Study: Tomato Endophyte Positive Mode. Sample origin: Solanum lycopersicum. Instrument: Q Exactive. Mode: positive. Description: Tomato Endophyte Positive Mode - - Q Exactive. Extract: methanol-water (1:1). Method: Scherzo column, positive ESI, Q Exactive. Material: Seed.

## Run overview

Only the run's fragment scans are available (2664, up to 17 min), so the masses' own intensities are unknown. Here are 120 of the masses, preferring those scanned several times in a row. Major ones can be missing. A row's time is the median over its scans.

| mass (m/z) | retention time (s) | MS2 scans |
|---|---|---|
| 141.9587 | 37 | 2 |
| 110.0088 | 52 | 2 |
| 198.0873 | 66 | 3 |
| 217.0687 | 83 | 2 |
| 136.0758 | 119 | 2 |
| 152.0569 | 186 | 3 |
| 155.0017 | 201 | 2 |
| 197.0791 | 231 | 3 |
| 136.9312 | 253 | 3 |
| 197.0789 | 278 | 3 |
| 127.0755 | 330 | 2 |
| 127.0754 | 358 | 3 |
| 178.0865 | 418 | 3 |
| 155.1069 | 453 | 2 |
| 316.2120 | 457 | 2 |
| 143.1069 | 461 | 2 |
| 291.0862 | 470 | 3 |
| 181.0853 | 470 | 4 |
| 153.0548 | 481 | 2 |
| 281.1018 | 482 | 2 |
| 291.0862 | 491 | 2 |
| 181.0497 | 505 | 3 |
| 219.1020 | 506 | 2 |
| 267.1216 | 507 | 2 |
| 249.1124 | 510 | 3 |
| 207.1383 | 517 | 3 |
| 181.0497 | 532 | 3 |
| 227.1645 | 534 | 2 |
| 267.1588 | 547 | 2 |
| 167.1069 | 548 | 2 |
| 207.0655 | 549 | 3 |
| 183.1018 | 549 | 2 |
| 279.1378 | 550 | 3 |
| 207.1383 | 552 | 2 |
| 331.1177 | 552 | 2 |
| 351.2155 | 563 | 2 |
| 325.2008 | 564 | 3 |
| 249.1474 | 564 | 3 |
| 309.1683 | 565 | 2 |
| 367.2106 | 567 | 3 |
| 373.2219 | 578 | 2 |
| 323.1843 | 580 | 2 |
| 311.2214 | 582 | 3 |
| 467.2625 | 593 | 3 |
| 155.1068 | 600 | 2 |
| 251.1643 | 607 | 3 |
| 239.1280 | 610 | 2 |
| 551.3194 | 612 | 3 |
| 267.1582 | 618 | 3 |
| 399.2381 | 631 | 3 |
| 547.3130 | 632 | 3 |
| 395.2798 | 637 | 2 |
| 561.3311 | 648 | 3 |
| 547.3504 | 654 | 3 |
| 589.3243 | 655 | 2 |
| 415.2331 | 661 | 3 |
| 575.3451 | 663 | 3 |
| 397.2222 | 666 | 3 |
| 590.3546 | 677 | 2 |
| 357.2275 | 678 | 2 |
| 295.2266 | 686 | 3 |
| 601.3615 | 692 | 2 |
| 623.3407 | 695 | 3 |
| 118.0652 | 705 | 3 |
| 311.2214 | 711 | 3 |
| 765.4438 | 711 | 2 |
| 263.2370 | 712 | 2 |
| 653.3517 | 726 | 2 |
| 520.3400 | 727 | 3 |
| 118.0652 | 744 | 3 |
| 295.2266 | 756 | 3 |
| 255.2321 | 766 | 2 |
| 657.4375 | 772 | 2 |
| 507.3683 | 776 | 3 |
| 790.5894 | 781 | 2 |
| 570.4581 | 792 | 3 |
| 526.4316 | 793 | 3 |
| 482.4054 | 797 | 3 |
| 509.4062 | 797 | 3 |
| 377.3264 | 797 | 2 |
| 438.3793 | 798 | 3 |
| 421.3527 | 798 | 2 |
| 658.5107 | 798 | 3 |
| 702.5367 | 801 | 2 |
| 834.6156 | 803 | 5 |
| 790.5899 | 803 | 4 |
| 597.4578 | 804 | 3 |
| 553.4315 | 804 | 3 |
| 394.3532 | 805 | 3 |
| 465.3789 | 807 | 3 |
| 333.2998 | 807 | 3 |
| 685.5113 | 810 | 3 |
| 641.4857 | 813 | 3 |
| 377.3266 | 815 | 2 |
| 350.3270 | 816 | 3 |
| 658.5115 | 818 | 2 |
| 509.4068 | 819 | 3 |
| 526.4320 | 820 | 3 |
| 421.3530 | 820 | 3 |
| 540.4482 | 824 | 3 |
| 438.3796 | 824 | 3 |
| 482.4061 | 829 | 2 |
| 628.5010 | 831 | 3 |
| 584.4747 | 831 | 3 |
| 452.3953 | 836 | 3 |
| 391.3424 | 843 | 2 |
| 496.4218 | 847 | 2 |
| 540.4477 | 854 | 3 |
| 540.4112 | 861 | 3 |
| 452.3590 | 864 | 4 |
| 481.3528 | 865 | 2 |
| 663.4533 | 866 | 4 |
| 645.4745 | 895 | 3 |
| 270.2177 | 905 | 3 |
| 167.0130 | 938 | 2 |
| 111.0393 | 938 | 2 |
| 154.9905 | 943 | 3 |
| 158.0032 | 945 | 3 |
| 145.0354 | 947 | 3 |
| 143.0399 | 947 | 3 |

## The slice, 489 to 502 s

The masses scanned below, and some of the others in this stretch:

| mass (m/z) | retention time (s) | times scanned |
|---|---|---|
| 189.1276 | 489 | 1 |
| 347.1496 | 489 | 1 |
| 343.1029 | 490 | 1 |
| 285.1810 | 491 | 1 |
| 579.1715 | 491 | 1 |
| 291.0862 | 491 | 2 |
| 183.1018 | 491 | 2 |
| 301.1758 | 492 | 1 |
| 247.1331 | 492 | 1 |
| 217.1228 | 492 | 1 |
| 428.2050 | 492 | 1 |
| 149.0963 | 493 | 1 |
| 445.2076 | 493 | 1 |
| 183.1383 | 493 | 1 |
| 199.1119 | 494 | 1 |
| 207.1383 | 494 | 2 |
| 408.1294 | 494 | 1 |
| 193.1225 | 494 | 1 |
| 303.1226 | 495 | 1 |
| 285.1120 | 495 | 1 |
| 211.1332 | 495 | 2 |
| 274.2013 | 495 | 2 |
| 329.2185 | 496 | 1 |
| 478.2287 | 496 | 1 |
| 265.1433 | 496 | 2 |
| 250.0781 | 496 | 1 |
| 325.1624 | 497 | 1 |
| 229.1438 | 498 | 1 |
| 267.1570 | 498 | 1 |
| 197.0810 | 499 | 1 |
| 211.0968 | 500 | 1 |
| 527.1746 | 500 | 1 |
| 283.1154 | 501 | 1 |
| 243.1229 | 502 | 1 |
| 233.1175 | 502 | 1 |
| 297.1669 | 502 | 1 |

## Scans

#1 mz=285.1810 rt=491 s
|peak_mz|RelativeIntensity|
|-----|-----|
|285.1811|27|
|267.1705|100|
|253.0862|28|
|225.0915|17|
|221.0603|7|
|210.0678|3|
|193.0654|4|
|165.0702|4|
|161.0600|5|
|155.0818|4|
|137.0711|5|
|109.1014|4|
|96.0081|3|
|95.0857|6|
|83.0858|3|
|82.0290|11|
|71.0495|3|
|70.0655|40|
Ion formula C14H25N2O4+; adduct and structure open.
Peaks: 285.1811 = precursor; 267.1705 = C14H23N2O3+ (H2O lost); 155.0818 = C7H11N2O2+ (C7H14O2 lost); 137.0711 = C7H9N2O+ (C7H16O3 lost); 109.1014 = C8H13+ (C6H12N2O4 lost); 95.0857 = C7H11+ (C7H14N2O4 lost); 82.0290 = C4H4NO+; 70.0655 = C4H8N+

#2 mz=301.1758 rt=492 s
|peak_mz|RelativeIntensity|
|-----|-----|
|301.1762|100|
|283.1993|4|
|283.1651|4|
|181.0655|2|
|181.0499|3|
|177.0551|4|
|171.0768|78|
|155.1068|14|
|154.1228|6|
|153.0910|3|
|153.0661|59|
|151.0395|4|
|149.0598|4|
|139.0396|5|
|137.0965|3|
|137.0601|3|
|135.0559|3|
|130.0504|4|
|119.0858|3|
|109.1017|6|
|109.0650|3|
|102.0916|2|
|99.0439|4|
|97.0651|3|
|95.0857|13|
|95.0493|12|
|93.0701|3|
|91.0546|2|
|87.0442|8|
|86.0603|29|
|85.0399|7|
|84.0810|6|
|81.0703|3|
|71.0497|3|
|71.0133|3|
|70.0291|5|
Formula only (level 4): C14H24N2O5, [M+H]+.
Peaks: 301.1762 = precursor; 283.1651 = C14H23N2O4+ (H2O lost); 171.0768 = C7H11N2O3+ (C7H14O2 lost); 155.1068 = C9H15O2+ (C5H10N2O3 lost); 154.1228 = C9H16NO+ (C5H9NO4 lost); 153.0910 = C9H13O2+ (C5H12N2O3 lost); 153.0661 = C7H9N2O2+ (C7H16O3 lost); 151.0395 = C8H7O3+; 149.0598 = C9H9O2+; 139.0396 = C7H7O3+ (C7H18N2O2 lost); 130.0504 = C5H8NO3+ (C9H17NO2 lost); 109.1017 = C8H13+ (C6H12N2O5 lost); 99.0439 = C5H7O2+; 95.0857 = C7H11+; 95.0493 = C6H7O+; 93.0701 = C7H9+; 87.0442 = C4H7O2+; 86.0603 = C4H8NO+; 85.0399 = C3H5N2O+; 84.0810 = C5H10N+; 71.0133 = C3H3O2+; 70.0291 = C3H4NO+

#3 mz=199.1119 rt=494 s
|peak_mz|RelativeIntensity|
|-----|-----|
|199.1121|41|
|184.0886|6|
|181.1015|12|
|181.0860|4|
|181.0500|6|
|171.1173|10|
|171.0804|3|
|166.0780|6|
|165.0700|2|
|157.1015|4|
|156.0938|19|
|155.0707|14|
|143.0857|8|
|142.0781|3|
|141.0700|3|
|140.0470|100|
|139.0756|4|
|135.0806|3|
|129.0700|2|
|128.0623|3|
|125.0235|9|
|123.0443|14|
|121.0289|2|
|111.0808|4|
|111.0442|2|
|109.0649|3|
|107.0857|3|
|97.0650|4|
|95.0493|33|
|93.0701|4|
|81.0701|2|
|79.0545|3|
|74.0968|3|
Best ion formula, uncertain: C14H15O+. Much of the strong signal is not assigned to this ion.

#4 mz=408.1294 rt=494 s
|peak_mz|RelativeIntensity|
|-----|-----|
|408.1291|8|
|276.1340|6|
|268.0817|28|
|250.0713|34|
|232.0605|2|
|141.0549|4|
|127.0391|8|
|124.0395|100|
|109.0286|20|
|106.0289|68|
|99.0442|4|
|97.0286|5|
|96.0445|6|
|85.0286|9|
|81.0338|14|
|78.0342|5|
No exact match. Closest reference: Poliothrysoside, O=C(OCC1OC(Oc2ccc(O)cc2CO)C(O)C(O)C1O)c1ccccc1 ([M+H]+ 407.1337), shifted by +0.9952 (+N -CH). Formula C19H21NO9, [M+H]+. The scaffold is a hypothesis.
Peaks: 408.1291 = precursor; 268.0817 = C12H14NO6+ (C7H8O3 lost); 250.0713 = C12H12NO5+ (C7H10O4 lost); 232.0605 = C12H10NO4+ (C7H12O5 lost); 141.0549 = C7H9O3+; 127.0391 = C6H7O3+; 124.0395 = C6H6NO2+; 109.0286 = C6H5O2+; 106.0289 = C6H4NO+; 97.0286 = C5H5O2+; 96.0445 = C5H6NO+; 85.0286 = C4H5O2+; 81.0338 = C5H5O+; 78.0342 = C5H4N+

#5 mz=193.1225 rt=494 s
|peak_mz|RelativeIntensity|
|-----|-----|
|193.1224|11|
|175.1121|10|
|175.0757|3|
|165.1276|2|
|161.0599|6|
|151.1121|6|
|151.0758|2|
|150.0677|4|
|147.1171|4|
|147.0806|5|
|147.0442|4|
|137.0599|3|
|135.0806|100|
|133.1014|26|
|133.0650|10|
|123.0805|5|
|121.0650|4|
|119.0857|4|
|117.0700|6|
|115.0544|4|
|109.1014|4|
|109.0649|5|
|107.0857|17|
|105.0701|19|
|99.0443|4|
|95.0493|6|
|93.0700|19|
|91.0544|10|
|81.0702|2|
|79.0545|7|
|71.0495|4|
Ion formula C12H17O2+; adduct and structure open.
Peaks: 193.1224 = precursor; 175.1121 = C12H15O+ (H2O lost); 151.1121 = C10H15O+ (C2H2O lost); 147.0806 = C10H11O+ (C2H6O lost); 135.0806 = C9H11O+ (C3H6O lost); 133.1014 = C10H13+ (C2H4O2 lost); 133.0650 = C9H9O+ (C3H8O lost); 123.0805 = C8H11O+ (C4H6O lost); 117.0700 = C9H9+ (C3H8O2 lost); 109.0649 = C7H9O+ (C5H8O lost); 107.0857 = C8H11+ (C4H6O2 lost); 105.0701 = C8H9+ (C4H8O2 lost); 99.0443 = C5H7O2+ (C7H10 lost); 95.0493 = C6H7O+ (C6H10O lost); 93.0700 = C7H9+ (C5H8O2 lost); 91.0544 = C7H7+ (C5H10O2 lost); 79.0545 = C6H7+ (C6H10O2 lost)

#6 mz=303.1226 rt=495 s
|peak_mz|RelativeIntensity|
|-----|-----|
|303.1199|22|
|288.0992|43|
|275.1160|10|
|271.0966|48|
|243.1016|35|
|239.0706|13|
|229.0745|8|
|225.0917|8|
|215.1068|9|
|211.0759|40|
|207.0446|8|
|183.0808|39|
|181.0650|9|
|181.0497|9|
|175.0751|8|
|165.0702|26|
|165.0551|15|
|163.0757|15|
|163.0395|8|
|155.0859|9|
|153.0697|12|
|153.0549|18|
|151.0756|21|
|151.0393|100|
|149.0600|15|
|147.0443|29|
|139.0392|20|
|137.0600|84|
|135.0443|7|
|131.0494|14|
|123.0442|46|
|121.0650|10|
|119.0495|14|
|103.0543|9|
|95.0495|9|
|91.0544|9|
Ion formula C17H19O5+; adduct and structure open.
Peaks: 303.1199 = precursor; 288.0992 = C16H16O5+•; 271.0966 = C16H15O4+ (CH4O lost); 243.1016 = C15H15O3+ (C2H4O2 lost); 239.0706 = C15H11O3+; 225.0917 = C15H13O2+ (C2H6O3 lost); 215.1068 = C14H15O2+ (C3H4O3 lost); 211.0759 = C14H11O2+ (C3H8O3 lost); 183.0808 = C13H11O+ (C4H8O4 lost); 181.0650 = C13H9O+ (C4H10O4 lost); 181.0497 = C9H9O4+ (C8H10O lost); 175.0751 = C11H11O2+ (C6H8O3 lost); 165.0702 = C13H9+ (C4H10O5 lost); 165.0551 = C9H9O3+ (C8H10O2 lost); 163.0757 = C10H11O2+ (C7H8O3 lost); 163.0395 = C9H7O3+ (C8H12O2 lost); 155.0859 = C12H11+ (C5H8O5 lost); 153.0697 = C12H9+ (C5H10O5 lost); 153.0549 = C8H9O3+ (C9H10O2 lost); 151.0756 = C9H11O2+ (C8H8O3 lost); 151.0393 = C8H7O3+ (C9H12O2 lost); 149.0600 = C9H9O2+ (C8H10O3 lost); 147.0443 = C9H7O2+ (C8H12O3 lost); 139.0392 = C7H7O3+ (C10H12O2 lost); 137.0600 = C8H9O2+ (C9H10O3 lost); 135.0443 = C8H7O2+ (C9H12O3 lost); 131.0494 = C9H7O+ (C8H12O4 lost); 123.0442 = C7H7O2+ (C10H12O3 lost); 121.0650 = C8H9O+ (C9H10O4 lost); 119.0495 = C8H7O+ (C9H12O4 lost); 103.0543 = C8H7+; 95.0495 = C6H7O+; 91.0544 = C7H7+

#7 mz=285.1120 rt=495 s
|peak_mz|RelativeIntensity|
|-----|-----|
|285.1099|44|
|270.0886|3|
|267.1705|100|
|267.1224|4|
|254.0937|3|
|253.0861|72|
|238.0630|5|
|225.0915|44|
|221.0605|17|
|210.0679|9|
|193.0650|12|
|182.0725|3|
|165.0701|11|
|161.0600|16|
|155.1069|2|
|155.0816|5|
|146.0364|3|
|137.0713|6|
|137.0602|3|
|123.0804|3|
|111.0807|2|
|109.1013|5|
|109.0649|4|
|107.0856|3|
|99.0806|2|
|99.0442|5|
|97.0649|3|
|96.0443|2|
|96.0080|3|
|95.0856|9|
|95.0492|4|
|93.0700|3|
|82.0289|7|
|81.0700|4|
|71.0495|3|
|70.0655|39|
Neutral losses: CH4O to 253.0861, C2H4O2 to 225.0915. Small ions: 137.0713 C7H9N2O+, 95.0856 C7H11+, 82.0289 C4H4NO+, 70.0655 C4H8N+. Possible markers: 70.0655 (proline immonium). No confident formula. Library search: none.

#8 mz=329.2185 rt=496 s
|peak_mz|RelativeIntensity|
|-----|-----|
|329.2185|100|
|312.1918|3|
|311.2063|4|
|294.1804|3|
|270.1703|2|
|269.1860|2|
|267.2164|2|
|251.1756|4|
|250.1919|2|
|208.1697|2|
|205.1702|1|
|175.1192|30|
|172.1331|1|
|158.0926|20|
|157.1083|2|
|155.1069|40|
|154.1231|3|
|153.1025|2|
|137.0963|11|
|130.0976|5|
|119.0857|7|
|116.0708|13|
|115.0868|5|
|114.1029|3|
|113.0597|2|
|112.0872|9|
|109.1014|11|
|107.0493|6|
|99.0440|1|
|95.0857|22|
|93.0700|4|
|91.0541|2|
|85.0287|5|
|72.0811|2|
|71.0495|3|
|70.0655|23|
Likely formula C15H28N4O4 ([M+H]+, ion C15H29N4O4+). Likely class: Carboxylic acids and derivatives.
Peaks: 329.2185 = precursor; 312.1918 = C15H26N3O4+ (NH3 lost); 270.1703 = C14H24NO4+ (CH5N3 lost); 269.1860 = C14H25N2O3+ (CH4N2O lost); 251.1756 = C14H23N2O2+ (CH6N2O2 lost); 250.1919 = C14H24N3O+ (CH5NO3 lost); 208.1697 = C13H22NO+ (C2H7N3O3 lost); 175.1192 = C6H15N4O2+ (C9H14O2 lost); 158.0926 = C6H12N3O2+ (C9H17NO2 lost); 157.1083 = C6H13N4O+ (C9H16O3 lost); 155.1069 = C9H15O2+ (C6H14N4O2 lost); 154.1231 = C9H16NO+ (C6H13N3O3 lost); 153.1025 = C8H13N2O+ (C7H16N2O3 lost); 137.0963 = C9H13O+ (C6H16N4O3 lost); 130.0976 = C5H12N3O+ (C10H17NO3 lost); 119.0857 = C9H11+; 116.0708 = C5H10NO2+; 115.0868 = C5H11N2O+; 114.1029 = C5H12N3+; 113.0597 = C6H9O2+; 112.0872 = C5H10N3+; 109.1014 = C8H13+; 107.0493 = C7H7O+; 95.0857 = C7H11+; 93.0700 = C7H9+; 91.0541 = C7H7+; 85.0287 = C4H5O2+; 72.0811 = C4H10N+; 71.0495 = C4H7O+; 70.0655 = C4H8N+

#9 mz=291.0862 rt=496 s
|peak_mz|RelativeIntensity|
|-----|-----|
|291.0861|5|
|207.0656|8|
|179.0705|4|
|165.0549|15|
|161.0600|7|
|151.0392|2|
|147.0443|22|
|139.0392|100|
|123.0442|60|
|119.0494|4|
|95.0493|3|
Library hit: epicatechin; C15H14O6; [M+H]+; Oc1cc(O)c2c(c1)OC(c1ccc(O)c(O)c1)C(O)C2. Could also be 3`,4,4`,5,7-Pentahydroxyflavan (Oc1cc(O)c2c(c1)OC(c1ccc(O)c(O)c1)CC2O). Belongs to Phenylpropanoids and polyketides > Flavonoids.
Peaks: 291.0861 = precursor; 207.0656 = C11H11O4+ (C4H4O2 lost); 179.0705 = C10H11O3+ (C5H4O3 lost); 165.0549 = C9H9O3+ (C6H6O3 lost); 161.0600 = C10H9O2+ (C5H6O4 lost); 151.0392 = C8H7O3+ (C7H8O3 lost); 147.0443 = C9H7O2+ (C6H8O4 lost); 139.0392 = C7H7O3+ (C8H8O3 lost); 123.0442 = C7H7O2+ (C8H8O4 lost); 119.0494 = C8H7O+ (C7H8O5 lost); 95.0493 = C6H7O+ (C9H8O5 lost)

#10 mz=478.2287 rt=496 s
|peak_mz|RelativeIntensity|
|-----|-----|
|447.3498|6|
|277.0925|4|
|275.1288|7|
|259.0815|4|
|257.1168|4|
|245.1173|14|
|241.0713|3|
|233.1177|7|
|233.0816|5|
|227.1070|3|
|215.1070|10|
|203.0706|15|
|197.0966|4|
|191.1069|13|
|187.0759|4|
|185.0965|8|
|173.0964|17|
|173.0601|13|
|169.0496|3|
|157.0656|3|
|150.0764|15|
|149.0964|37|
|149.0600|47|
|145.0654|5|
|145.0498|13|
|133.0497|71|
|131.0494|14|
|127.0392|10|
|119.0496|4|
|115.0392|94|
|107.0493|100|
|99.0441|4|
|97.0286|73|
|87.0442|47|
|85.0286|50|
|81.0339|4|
[M+NH4]+ of C21H32O11; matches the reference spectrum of O1C(COC2OCC(O)(CO)C2O)C(O)C(O)C(O)C1OC(C)CCc1ccc(O)cc1. Isomers are not excluded. Compound class: Lipids and lipid-like molecules > Fatty Acyls.
Peaks: 277.0925 = C11H17O8+; 259.0815 = C11H15O7+; 257.1168 = C16H17O3+; 245.1173 = C15H17O3+; 241.0713 = C11H13O6+; 233.1177 = C14H17O3+; 233.0816 = C13H13O4+; 215.1070 = C14H15O2+; 203.0706 = C12H11O3+; 197.0966 = C14H13O+; 191.1069 = C12H15O2+; 187.0759 = C12H11O2+; 185.0965 = C13H13O+; 173.0964 = C12H13O+; 173.0601 = C11H9O2+; 157.0656 = C11H9O+; 150.0764 = C5H12NO4+; 149.0964 = C10H13O+; 149.0600 = C9H9O2+; 145.0498 = C6H9O4+; 133.0497 = C5H9O4+; 131.0494 = C9H7O+; 127.0392 = C6H7O3+; 115.0392 = C5H7O3+; 107.0493 = C7H7O+; 97.0286 = C5H5O2+; 87.0442 = C4H7O2+; 85.0286 = C4H5O2+

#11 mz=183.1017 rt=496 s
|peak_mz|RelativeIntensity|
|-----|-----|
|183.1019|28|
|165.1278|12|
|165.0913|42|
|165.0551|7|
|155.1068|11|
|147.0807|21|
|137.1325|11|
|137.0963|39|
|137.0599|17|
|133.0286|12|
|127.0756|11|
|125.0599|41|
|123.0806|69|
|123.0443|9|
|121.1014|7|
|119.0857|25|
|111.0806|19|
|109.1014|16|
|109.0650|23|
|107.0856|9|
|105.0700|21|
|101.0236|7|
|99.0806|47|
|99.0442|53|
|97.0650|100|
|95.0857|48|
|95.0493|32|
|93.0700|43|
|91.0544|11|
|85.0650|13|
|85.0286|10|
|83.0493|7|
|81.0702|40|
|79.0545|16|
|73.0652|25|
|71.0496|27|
Ion formula C10H15O3+; adduct and structure open.
Peaks: 183.1019 = precursor; 165.0913 = C10H13O2+ (H2O lost); 155.1068 = C9H15O2+ (CO lost); 147.0807 = C10H11O+ (2 H2O lost); 137.0963 = C9H13O+ (CH2O2 lost); 137.0599 = C8H9O2+ (C2H6O lost); 127.0756 = C7H11O2+ (C3H4O lost); 125.0599 = C7H9O2+ (C3H6O lost); 123.0806 = C8H11O+ (C2H4O2 lost); 123.0443 = C7H7O2+ (C3H8O lost); 121.1014 = C9H13+ (CH2O3 lost); 119.0857 = C9H11+ (CH2O2 + H2O lost); 111.0806 = C7H11O+ (C3H4O2 lost); 109.1014 = C8H13+ (C2H2O3 lost); 109.0650 = C7H9O+ (C3H6O2 lost); 107.0856 = C8H11+ (C2H4O3 lost); 105.0700 = C8H9+ (C2H6O3 lost); 101.0236 = C4H5O3+ (C6H10 lost); 99.0806 = C6H11O+ (C4H4O2 lost); 99.0442 = C5H7O2+ (C5H8O lost); 97.0650 = C6H9O+ (C4H6O2 lost); 95.0857 = C7H11+ (C3H4O3 lost); 95.0493 = C6H7O+ (C4H8O2 lost); 93.0700 = C7H9+ (C3H6O3 lost); 91.0544 = C7H7+ (C3H8O3 lost); 85.0650 = C5H9O+ (C5H6O2 lost); 85.0286 = C4H5O2+ (C6H10O lost); 83.0493 = C5H7O+ (C5H8O2 lost); 81.0702 = C6H9+ (C4H6O3 lost); 79.0545 = C6H7+ (C4H8O3 lost); 73.0652 = C4H9O+ (C6H6O2 lost); 71.0496 = C4H7O+ (C6H8O2 lost)

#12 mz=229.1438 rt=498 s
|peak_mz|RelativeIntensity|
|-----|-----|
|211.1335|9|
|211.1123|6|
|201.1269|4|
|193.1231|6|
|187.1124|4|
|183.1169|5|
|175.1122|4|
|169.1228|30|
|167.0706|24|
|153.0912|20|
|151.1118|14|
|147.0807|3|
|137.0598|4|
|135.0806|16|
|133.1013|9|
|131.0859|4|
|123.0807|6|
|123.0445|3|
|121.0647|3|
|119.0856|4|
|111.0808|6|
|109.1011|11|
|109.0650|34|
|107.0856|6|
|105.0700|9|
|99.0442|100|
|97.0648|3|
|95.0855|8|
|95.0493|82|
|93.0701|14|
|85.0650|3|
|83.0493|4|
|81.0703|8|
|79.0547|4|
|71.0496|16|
Ion formula C12H21O4+; adduct and structure open. Possibly formed in the source.
Peaks: 211.1335 = C12H19O3+ (H2O lost); 193.1231 = C12H17O2+ (2 H2O lost); 169.1228 = C10H17O2+ (C2H4O2 lost); 167.0706 = C9H11O3+; 153.0912 = C9H13O2+ (C3H8O2 lost); 151.1118 = C10H15O+ (C2H6O3 lost); 135.0806 = C9H11O+; 133.1013 = C10H13+; 131.0859 = C10H11+; 123.0807 = C8H11O+ (C4H10O3 lost); 119.0856 = C9H11+; 111.0808 = C7H11O+ (C5H10O3 lost); 109.1011 = C8H13+ (C4H8O4 lost); 109.0650 = C7H9O+ (C5H12O3 lost); 107.0856 = C8H11+ (C4H10O4 lost); 105.0700 = C8H9+; 99.0442 = C5H7O2+ (C7H14O2 lost); 95.0855 = C7H11+ (C5H10O4 lost); 95.0493 = C6H7O+ (C6H14O3 lost); 93.0701 = C7H9+ (C5H12O4 lost); 81.0703 = C6H9+ (C6H12O4 lost); 71.0496 = C4H7O+ (C8H14O3 lost)

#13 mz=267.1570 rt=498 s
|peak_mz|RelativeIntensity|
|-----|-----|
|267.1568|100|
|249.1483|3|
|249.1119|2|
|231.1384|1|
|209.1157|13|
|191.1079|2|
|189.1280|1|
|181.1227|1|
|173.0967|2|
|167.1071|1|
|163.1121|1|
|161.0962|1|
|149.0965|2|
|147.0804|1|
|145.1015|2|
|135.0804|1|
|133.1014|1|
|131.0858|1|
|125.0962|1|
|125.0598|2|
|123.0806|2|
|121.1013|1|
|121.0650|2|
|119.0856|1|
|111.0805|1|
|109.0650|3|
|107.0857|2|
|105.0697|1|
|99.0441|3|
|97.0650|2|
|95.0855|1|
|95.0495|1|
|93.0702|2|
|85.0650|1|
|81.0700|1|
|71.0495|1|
Best ion formula, uncertain: C13H24NaO4+. The call may need more than this one scan.
Peaks: 267.1568 = precursor; 209.1157 = C10H18NaO3+ (C3H6O lost); 189.1280 = C13H17O+; 181.1227 = C11H17O2+; 167.1071 = C10H15O2+; 163.1121 = C11H15O+; 161.0962 = C11H13O+; 149.0965 = C10H13O+; 147.0804 = C10H11O+; 145.1015 = C11H13+; 135.0804 = C9H11O+; 133.1014 = C10H13+; 131.0858 = C10H11+; 125.0962 = C8H13O+ (C5H11NaO3 lost); 125.0598 = C7H9O2+; 123.0806 = C8H11O+; 121.1013 = C9H13+; 121.0650 = C8H9O+; 119.0856 = C9H11+; 111.0805 = C7H11O+ (C6H13NaO3 lost); 109.0650 = C7H9O+; 107.0857 = C8H11+; 105.0697 = C8H9+; 99.0441 = C5H7O2+ (C8H17NaO2 lost); 97.0650 = C6H9O+ (C7H15NaO3 lost); 95.0855 = C7H11+ (C6H13NaO4 lost); 95.0495 = C6H7O+; 93.0702 = C7H9+; 85.0650 = C5H9O+ (C8H15NaO3 lost); 81.0700 = C6H9+ (C7H15NaO4 lost); 71.0495 = C4H7O+ (C9H17NaO3 lost)

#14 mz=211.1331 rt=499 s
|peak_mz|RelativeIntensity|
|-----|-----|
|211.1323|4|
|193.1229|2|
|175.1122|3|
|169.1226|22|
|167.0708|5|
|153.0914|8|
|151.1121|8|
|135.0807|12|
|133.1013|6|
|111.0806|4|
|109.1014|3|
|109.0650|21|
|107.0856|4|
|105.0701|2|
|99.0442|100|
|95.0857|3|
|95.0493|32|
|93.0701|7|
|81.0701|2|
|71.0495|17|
Ion formula C12H19O3+; adduct and structure open.
Peaks: 211.1323 = precursor; 169.1226 = C10H17O2+ (C2H2O lost); 167.0708 = C9H11O3+ (C3H8 lost); 153.0914 = C9H13O2+ (C3H6O lost); 151.1121 = C10H15O+ (C2H4O2 lost); 135.0807 = C9H11O+ (C3H8O2 lost); 133.1013 = C10H13+ (C2H6O3 lost); 109.0650 = C7H9O+ (C5H10O2 lost); 107.0856 = C8H11+ (C4H8O3 lost); 99.0442 = C5H7O2+ (C7H12O lost); 95.0493 = C6H7O+ (C6H12O2 lost); 93.0701 = C7H9+ (C5H10O3 lost); 71.0495 = C4H7O+ (C8H12O2 lost)

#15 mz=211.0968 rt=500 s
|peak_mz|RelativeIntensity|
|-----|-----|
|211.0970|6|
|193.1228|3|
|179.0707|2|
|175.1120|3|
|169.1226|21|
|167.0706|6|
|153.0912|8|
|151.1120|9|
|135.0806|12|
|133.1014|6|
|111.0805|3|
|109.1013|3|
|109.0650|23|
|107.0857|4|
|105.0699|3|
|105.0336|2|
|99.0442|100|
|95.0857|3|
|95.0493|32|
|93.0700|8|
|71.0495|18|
Ion formula C11H15O4+; adduct and structure open.
Peaks: 211.0970 = precursor; 167.0706 = C9H11O3+ (C2H4O lost); 153.0912 = C9H13O2+ (C2H2O2 lost); 135.0806 = C9H11O+ (C2H4O3 lost); 133.1014 = C10H13+ (CH2O4 lost); 109.0650 = C7H9O+ (C4H6O3 lost); 99.0442 = C5H7O2+ (C6H8O2 lost); 95.0493 = C6H7O+ (C5H8O3 lost); 93.0700 = C7H9+ (C4H6O4 lost); 71.0495 = C4H7O+ (C7H8O3 lost)

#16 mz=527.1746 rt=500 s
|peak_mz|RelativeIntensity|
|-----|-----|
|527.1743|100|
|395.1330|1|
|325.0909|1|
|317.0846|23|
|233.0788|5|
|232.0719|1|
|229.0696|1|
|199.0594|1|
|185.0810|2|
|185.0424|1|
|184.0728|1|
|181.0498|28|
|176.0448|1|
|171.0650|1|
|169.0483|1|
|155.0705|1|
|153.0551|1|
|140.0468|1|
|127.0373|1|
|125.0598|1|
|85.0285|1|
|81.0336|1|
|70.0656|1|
Likely formula C22H32O13 ([M+Na]+, ion C22H32NaO13+).
Peaks: 527.1743 = precursor; 395.1330 = C17H24NaO9+ (C5H8O4 lost); 325.0909 = C13H18NaO8+; 317.0846 = C11H18NaO9+; 233.0788 = C11H14NaO4+; 229.0696 = C8H14NaO6+; 199.0594 = C9H11O5+; 185.0810 = C9H13O4+; 181.0498 = C9H9O4+; 171.0650 = C8H11O4+; 153.0551 = C8H9O3+

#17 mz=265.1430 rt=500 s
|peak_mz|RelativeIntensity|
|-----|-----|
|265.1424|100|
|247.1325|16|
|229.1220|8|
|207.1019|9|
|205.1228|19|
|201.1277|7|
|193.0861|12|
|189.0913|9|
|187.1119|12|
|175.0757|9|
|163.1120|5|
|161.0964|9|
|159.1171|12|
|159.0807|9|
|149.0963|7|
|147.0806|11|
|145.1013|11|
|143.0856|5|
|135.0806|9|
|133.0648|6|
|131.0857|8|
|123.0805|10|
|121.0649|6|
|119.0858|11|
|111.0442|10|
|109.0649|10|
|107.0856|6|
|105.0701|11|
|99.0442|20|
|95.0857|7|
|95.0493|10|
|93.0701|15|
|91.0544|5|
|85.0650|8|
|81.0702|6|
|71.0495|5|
Ion formula C15H21O4+; adduct and structure open.
Peaks: 265.1424 = precursor; 247.1325 = C15H19O3+ (H2O lost); 229.1220 = C15H17O2+ (2 H2O lost); 207.1019 = C12H15O3+ (C3H6O lost); 205.1228 = C13H17O2+ (C2H4O2 lost); 201.1277 = C14H17O+ (CH2O2 + H2O lost); 193.0861 = C11H13O3+ (C4H8O lost); 189.0913 = C12H13O2+ (C3H8O2 lost); 187.1119 = C13H15O+ (C2H6O3 lost); 175.0757 = C11H11O2+ (C4H10O2 lost); 163.1120 = C11H15O+ (C4H6O3 lost); 161.0964 = C11H13O+ (C4H8O3 lost); 159.1171 = C12H15+ (C3H6O4 lost); 159.0807 = C11H11O+ (C4H10O3 lost); 149.0963 = C10H13O+ (C5H8O3 lost); 147.0806 = C10H11O+ (C5H10O3 lost); 145.1013 = C11H13+ (C4H8O4 lost); 143.0856 = C11H11+ (C4H10O4 lost); 135.0806 = C9H11O+ (C6H10O3 lost); 133.0648 = C9H9O+ (C6H12O3 lost); 131.0857 = C10H11+ (C5H10O4 lost); 123.0805 = C8H11O+ (C7H10O3 lost); 121.0649 = C8H9O+ (C7H12O3 lost); 119.0858 = C9H11+ (C6H10O4 lost); 111.0442 = C6H7O2+ (C9H14O2 lost); 109.0649 = C7H9O+ (C8H12O3 lost); 107.0856 = C8H11+ (C7H10O4 lost); 105.0701 = C8H9+ (C7H12O4 lost); 99.0442 = C5H7O2+ (C10H14O2 lost); 95.0857 = C7H11+ (C8H10O4 lost); 95.0493 = C6H7O+ (C9H14O3 lost); 93.0701 = C7H9+ (C8H12O4 lost); 91.0544 = C7H7+ (C8H14O4 lost); 85.0650 = C5H9O+ (C10H12O3 lost); 81.0702 = C6H9+ (C9H12O4 lost); 71.0495 = C4H7O+ (C11H14O3 lost)

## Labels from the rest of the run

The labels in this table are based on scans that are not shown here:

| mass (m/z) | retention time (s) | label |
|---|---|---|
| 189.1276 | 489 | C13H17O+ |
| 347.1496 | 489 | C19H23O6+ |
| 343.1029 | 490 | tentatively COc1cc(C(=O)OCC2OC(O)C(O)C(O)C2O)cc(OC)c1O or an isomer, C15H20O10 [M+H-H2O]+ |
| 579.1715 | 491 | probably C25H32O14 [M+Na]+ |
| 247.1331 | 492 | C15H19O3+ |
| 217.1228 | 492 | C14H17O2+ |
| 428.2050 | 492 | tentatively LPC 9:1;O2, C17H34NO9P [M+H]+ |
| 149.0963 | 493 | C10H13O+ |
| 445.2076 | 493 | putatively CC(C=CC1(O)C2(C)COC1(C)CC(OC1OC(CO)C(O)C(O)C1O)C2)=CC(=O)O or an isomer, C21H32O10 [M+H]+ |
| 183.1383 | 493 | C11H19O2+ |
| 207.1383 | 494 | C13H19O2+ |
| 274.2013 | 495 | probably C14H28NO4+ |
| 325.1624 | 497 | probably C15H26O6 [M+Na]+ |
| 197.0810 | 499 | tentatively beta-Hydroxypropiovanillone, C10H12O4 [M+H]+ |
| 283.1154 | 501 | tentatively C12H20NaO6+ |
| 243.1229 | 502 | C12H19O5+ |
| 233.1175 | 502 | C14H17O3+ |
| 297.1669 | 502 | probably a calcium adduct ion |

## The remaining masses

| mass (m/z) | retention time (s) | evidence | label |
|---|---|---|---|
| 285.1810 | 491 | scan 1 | C14H25N2O4+ |
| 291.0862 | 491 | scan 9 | putatively epicatechin or an isomer, C15H14O6 [M+H]+ |
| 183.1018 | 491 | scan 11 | C10H15O3+ |
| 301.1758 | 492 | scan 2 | probably C14H24N2O5 [M+H]+ |
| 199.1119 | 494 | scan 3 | tentatively C14H15O+ (the spectrum may be mixed) |
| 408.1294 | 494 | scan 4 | probably C19H21NO9 [M+H]+ |
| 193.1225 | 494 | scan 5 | C12H17O2+ |
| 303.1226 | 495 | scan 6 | C17H19O5+ |
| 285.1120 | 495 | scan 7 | unlabelled |
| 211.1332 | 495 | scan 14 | C12H19O3+ |
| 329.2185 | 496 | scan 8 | probably C15H28N4O4 [M+H]+ |
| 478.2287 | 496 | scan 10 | putatively CC(CCc1ccc(O)cc1)OC1OC(COC2OCC(O)(CO)C2O)C(O)C(O)C1O or an isomer, C21H32O11 [M+NH4]+ |
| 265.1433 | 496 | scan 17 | C15H21O4+ |
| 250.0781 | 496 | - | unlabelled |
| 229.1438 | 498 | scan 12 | C12H21O4+ |
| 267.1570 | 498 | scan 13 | tentatively C13H24NaO4+ |
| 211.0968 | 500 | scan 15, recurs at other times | C11H15O4+ (perhaps background, or a peak's tail) |
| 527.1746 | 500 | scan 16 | probably C22H32O13 [M+Na]+ |